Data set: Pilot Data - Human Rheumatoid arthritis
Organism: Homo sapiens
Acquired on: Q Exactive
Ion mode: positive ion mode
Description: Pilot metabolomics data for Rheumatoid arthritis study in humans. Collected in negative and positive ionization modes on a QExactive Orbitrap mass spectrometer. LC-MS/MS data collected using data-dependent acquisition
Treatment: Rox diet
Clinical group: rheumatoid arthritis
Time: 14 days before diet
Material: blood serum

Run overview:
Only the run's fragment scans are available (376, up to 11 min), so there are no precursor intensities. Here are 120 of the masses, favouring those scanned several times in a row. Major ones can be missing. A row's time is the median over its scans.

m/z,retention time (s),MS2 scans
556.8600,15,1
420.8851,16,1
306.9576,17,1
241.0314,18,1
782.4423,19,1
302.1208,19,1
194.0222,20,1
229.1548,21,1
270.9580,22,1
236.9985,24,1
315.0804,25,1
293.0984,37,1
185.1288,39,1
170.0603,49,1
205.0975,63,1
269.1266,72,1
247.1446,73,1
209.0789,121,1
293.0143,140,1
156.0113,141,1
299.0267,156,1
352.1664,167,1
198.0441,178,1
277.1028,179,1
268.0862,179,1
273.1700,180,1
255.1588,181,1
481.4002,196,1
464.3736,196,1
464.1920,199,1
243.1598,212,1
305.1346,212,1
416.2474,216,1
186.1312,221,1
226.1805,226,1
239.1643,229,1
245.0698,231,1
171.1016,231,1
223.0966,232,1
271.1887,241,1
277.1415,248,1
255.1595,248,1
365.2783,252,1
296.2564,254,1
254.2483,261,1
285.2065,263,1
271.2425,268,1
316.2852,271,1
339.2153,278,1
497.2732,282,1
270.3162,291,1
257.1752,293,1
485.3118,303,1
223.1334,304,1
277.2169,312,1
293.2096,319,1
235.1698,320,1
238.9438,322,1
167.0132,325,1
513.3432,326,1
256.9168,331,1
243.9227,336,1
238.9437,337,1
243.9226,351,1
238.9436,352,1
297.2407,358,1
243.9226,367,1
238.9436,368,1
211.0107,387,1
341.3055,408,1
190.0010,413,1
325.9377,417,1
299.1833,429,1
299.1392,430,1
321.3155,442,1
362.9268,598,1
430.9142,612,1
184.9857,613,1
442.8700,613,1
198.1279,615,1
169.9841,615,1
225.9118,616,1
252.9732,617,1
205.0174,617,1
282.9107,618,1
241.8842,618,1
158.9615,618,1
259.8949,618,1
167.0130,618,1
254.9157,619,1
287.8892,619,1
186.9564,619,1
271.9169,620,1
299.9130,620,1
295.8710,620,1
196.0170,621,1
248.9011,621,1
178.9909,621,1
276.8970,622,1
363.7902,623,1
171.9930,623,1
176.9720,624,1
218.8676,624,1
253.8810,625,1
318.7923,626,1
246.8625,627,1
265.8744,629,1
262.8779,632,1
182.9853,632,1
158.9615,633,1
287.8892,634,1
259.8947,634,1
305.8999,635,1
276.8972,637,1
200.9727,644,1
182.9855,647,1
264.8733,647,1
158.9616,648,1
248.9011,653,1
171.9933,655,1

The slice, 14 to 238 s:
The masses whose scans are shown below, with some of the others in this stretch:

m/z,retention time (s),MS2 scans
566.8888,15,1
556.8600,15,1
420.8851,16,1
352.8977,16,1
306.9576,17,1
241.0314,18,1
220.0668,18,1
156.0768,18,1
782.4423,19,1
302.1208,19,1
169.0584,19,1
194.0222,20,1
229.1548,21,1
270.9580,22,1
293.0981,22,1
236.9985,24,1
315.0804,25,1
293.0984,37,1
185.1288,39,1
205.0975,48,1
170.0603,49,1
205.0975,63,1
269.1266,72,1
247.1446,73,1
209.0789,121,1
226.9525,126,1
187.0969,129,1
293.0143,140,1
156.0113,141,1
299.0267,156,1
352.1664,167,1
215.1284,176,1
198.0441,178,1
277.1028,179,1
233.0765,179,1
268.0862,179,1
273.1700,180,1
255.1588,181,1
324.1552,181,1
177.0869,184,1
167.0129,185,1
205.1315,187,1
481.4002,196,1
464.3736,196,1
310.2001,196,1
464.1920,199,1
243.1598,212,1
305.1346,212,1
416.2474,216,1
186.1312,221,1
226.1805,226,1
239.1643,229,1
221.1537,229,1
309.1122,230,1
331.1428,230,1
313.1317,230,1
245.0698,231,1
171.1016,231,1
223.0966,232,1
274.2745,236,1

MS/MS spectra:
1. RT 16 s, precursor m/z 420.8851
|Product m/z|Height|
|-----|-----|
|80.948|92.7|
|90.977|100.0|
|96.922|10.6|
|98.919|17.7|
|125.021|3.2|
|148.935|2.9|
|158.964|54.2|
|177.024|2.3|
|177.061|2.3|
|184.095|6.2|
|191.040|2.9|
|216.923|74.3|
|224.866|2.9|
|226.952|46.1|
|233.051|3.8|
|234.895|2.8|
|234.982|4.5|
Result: Likely inorganic or metal-containing ion.

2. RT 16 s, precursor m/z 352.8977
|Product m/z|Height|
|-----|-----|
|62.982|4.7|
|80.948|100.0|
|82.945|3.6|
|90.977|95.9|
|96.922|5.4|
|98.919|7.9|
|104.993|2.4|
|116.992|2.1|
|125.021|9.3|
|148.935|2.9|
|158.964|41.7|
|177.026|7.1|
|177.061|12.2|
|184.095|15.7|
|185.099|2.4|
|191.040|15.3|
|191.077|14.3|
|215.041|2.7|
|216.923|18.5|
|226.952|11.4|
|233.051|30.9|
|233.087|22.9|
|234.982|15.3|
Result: Likely inorganic or metal-containing ion.

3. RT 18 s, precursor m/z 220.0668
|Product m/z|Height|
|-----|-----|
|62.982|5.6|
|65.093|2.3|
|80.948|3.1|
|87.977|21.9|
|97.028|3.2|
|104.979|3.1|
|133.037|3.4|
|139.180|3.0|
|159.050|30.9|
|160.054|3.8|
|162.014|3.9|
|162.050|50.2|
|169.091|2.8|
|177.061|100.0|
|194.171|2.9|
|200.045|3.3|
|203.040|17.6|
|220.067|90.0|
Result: Mass differences fit NH3 to 203.040, HNCO to 177.061.

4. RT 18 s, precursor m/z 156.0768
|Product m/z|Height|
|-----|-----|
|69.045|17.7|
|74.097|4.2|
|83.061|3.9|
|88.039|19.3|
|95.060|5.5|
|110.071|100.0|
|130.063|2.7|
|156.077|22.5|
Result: Likely histidine, NC(Cc1c[nH]cn1)C(=O)O (C6H9N3O2, [M+H]+). Class: Carboxylic acids and derivatives.
Candidates for C6H9N3O2 [M+H]+, with the chance of each:
  78% histidine, NC(Cc1c[nH]cn1)C(=O)O
  22% other
Annotated peaks:
  69.045 C3H5N2+ (C3H5NO2 lost)
  88.039 C3H6NO2+ (C3H4N2 lost)
  95.060 C5H7N2+ (CH3NO2 lost)
  110.071 C5H8N3+ histidine immonium
  156.077 precursor

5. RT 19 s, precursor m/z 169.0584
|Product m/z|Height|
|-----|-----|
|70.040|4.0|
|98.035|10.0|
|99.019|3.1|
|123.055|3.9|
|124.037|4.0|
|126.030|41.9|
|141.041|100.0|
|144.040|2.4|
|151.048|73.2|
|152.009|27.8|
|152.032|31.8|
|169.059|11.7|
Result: Likely Glutamine, NC(=O)CCC(N)C(=O)O (C5H10N2O3, [M+Na]+). Class: Carboxylic acids and derivatives.
Candidates for C5H10N2O3 [M+Na]+, with the chance of each:
  85% Glutamine, NC(=O)CCC(N)C(=O)O
  15% other
Annotated peaks:
  151.048 C5H8N2NaO2+ (H2O lost)
  152.032 C5H7NNaO3+ (NH3 lost)
  169.059 precursor

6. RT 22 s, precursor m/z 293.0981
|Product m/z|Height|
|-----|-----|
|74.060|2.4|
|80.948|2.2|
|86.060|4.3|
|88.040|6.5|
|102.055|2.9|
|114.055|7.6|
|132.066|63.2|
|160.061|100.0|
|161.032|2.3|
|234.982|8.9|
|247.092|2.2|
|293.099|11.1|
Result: EDTA, C10H16N2O8, [M+H]+, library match (level 2). SMILES O=C(O)CN(CCN(CC(=O)O)CC(=O)O)CC(=O)O.
Annotated peaks:
  74.060 C3H8NO+
  86.060 C4H8NO+
  88.040 C3H6NO2+
  102.055 C4H8NO2+
  114.055 C5H8NO2+
  132.066 C5H10NO3+
  160.061 C6H10NO4+ from *CCN(CC(=O)O)CC(=O)O
  293.099 precursor

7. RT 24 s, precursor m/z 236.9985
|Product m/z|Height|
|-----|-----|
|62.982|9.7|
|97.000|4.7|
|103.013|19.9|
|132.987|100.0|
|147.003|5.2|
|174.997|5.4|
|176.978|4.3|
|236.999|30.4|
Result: Likely inorganic or metal-containing ion.

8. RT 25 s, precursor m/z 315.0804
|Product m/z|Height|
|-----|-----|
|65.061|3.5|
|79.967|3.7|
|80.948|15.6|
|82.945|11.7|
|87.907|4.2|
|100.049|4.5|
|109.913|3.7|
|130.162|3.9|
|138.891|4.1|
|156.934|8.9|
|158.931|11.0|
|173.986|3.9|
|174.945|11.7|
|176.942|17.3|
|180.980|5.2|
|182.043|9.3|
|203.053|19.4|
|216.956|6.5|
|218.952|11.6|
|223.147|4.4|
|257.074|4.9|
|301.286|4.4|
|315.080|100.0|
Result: Comes out with scan 6, and together they fit one molecule, C10H16N2O8, as [M+H]+ there and [M+Na]+ here. That would make the ion C10H16N2NaO8+.

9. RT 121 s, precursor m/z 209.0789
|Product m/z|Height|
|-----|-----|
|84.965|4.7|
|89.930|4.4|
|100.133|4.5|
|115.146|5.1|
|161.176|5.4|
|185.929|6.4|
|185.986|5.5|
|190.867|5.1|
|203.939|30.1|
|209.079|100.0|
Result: Best ion formula, uncertain: C9H14NaO4+. This ion alone may not settle the call.

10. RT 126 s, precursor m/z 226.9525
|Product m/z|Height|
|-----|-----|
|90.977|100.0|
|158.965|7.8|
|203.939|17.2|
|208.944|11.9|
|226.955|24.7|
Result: Likely salt cluster ion.

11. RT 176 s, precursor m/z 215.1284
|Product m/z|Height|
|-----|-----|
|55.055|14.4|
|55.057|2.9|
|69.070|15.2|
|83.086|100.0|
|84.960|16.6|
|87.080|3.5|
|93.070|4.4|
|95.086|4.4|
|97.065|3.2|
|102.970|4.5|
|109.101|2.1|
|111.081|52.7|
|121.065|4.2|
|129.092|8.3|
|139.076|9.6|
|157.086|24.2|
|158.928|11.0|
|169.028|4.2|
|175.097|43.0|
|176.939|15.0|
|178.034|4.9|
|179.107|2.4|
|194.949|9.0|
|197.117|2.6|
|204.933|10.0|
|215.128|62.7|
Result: Likely formula C11H18O4 ([M+H]+, ion C11H19O4+).
Candidates for C11H18O4 [M+H]+, with the chance of each:
  30% 1,5-dioxacyclotridecane-6,13-dione, O=C1CCCCCCC(=O)OCCCO1
  22% 2-methyl-1,4-dioxacyclododecane-5,12-dione, CC1COC(=O)CCCCCCC(=O)O1
  48% other
Annotated peaks:
  55.055 C4H7+
  69.070 C5H9+
  83.086 C6H11+
  93.070 C7H9+
  95.086 C7H11+
  111.081 C7H11O+
  121.065 C8H9O+
  129.092 C7H13O2+ (C4H6O2 lost)
  139.076 C8H11O2+ (C3H8O2 lost)
  157.086 C8H13O3+ (C3H6O lost)
  175.097 C8H15O4+ (C3H4 lost)
  215.128 precursor

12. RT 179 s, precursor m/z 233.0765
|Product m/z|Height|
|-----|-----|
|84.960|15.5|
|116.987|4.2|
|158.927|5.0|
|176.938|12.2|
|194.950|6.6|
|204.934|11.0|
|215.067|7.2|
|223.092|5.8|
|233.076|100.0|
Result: Likely inorganic or metal-containing ion.

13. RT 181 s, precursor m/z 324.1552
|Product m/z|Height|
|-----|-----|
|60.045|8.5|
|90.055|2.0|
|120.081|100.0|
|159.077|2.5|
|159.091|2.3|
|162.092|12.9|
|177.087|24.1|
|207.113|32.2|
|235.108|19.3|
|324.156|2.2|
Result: Likely Phe-Ser-Ala, CC(NC(=O)C(CO)NC(=O)C(N)Cc1ccccc1)C(=O)O or a close isomer (C15H21N3O5, [M+H]+).
Annotated peaks:
  60.045 C2H6NO+
  120.081 C8H10N+
  162.092 C10H12NO+
  177.087 C6H13N2O4+
  207.113 C11H15N2O2+
  235.108 C12H15N2O3+ (C3H7NO2 lost)
  324.156 precursor

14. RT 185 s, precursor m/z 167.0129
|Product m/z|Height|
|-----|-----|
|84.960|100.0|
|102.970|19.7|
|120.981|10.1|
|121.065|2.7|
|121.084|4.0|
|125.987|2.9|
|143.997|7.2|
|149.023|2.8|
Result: Likely calcium adduct ion: CaC5H7N2O2+.

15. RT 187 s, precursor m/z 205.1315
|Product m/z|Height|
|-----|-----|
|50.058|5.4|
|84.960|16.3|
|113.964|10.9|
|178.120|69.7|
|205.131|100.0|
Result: Best ion formula, uncertain: C10H18N2NaO+.
Annotated peaks:
  178.120 C9H17NNaO+ (HCN lost)
  205.131 precursor

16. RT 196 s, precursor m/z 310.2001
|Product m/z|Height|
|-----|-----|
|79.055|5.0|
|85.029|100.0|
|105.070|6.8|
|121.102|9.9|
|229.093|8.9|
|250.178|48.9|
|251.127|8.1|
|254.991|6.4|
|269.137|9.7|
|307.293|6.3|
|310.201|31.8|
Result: Mass differences fit C2H4O2 to 250.178. Small ions: 121.102 C9H13+, 105.070 C8H9+, 85.029 C4H5O2+.

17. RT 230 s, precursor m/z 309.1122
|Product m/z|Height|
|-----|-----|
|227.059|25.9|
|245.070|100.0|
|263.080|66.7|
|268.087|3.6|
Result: The ion is C19H17O4+. This scan alone may not settle the call. Much of the strong signal is not assigned to this ion.

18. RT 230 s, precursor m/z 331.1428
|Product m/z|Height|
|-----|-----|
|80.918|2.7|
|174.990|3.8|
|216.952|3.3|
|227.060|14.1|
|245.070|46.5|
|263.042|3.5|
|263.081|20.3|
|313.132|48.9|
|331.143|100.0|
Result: Mass differences fit H2O to 313.132, C5H8 to 263.081. Ranked ion formulas (unconfirmed): C12H29O6P2+, score 0.18.

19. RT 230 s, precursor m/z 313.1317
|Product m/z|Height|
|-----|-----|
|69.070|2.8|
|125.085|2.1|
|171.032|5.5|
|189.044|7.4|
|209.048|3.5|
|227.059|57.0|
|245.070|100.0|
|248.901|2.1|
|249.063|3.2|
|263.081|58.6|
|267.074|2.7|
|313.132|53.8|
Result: Likely metal adduct ion.

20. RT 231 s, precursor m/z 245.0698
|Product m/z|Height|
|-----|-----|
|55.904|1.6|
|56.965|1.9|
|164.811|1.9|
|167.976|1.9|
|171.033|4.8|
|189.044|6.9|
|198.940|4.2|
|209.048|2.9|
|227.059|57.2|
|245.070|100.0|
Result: Likely metal adduct ion.

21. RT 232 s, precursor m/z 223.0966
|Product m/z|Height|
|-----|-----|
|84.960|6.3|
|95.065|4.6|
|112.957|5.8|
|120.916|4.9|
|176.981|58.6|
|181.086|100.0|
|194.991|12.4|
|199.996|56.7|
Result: Best ion formula, uncertain: C12H15O4+. Possibly formed in the source. Much of the strong signal is not assigned to this ion.

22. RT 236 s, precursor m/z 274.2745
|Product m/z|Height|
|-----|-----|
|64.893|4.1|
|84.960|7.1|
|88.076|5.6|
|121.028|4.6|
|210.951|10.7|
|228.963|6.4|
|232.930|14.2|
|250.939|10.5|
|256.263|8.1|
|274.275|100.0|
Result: The ion is C16H36NO2+.

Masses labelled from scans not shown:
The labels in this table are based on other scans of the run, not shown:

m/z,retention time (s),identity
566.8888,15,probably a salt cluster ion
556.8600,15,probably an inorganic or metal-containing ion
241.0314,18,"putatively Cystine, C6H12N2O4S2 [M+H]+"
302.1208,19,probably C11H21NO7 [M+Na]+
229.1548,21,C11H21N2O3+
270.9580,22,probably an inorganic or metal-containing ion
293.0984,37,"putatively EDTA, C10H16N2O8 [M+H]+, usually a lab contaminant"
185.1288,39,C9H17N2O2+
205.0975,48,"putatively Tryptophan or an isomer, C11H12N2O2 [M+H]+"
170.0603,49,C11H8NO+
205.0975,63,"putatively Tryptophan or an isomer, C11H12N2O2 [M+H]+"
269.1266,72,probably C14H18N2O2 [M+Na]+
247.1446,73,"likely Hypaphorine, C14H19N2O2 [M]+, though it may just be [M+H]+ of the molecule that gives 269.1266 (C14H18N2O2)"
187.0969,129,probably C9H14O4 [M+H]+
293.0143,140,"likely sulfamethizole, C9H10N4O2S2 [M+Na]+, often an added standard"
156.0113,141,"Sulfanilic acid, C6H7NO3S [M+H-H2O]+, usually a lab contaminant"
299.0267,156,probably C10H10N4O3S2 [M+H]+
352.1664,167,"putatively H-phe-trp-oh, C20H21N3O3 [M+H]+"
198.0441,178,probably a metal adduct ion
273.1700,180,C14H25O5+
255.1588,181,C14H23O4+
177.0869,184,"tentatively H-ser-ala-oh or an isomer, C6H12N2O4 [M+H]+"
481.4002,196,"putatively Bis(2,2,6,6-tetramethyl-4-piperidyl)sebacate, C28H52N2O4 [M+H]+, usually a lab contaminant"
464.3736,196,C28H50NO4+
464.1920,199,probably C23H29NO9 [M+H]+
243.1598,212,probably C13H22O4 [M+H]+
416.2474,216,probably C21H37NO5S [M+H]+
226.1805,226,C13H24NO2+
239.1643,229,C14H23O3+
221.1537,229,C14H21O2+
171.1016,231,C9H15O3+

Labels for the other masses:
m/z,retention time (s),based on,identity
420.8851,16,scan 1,probably an inorganic or metal-containing ion
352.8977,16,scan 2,probably an inorganic or metal-containing ion
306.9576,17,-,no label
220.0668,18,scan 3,no label
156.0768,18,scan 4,"likely histidine, C6H9N3O2 [M+H]+"
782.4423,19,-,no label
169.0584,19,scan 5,"likely Glutamine, C5H10N2O3 [M+Na]+"
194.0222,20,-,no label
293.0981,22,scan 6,"putatively EDTA, C10H16N2O8 [M+H]+, usually a lab contaminant"
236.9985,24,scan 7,probably an inorganic or metal-containing ion
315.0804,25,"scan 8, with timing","probably [M+Na]+ of the molecule that gives 293.0981 (putatively EDTA), usually a lab contaminant"
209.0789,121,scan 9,tentatively C9H14NaO4+
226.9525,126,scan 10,probably a salt cluster ion
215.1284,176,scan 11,probably C11H18O4 [M+H]+
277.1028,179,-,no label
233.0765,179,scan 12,probably an inorganic or metal-containing ion
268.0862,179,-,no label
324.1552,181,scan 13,"likely Phe-Ser-Ala or an isomer, C15H21N3O5 [M+H]+"
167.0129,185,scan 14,probably a calcium adduct ion
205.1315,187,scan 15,tentatively C10H18N2NaO+
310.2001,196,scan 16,no label
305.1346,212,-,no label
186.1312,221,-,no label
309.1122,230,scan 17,probably C19H17O4+ (the spectrum may be mixed)
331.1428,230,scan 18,no label
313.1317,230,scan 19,probably a metal adduct ion
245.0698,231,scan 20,probably a metal adduct ion
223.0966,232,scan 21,tentatively C12H15O4+ (the spectrum may be mixed)
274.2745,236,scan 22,probably C16H36NO2+

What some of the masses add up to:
- At 22 s, 2 masses probably come from one molecule, putatively EDTA (C10H16N2O8), usually a lab contaminant: 293.0981 [M+H]+ and 315.0804 [M+Na]+.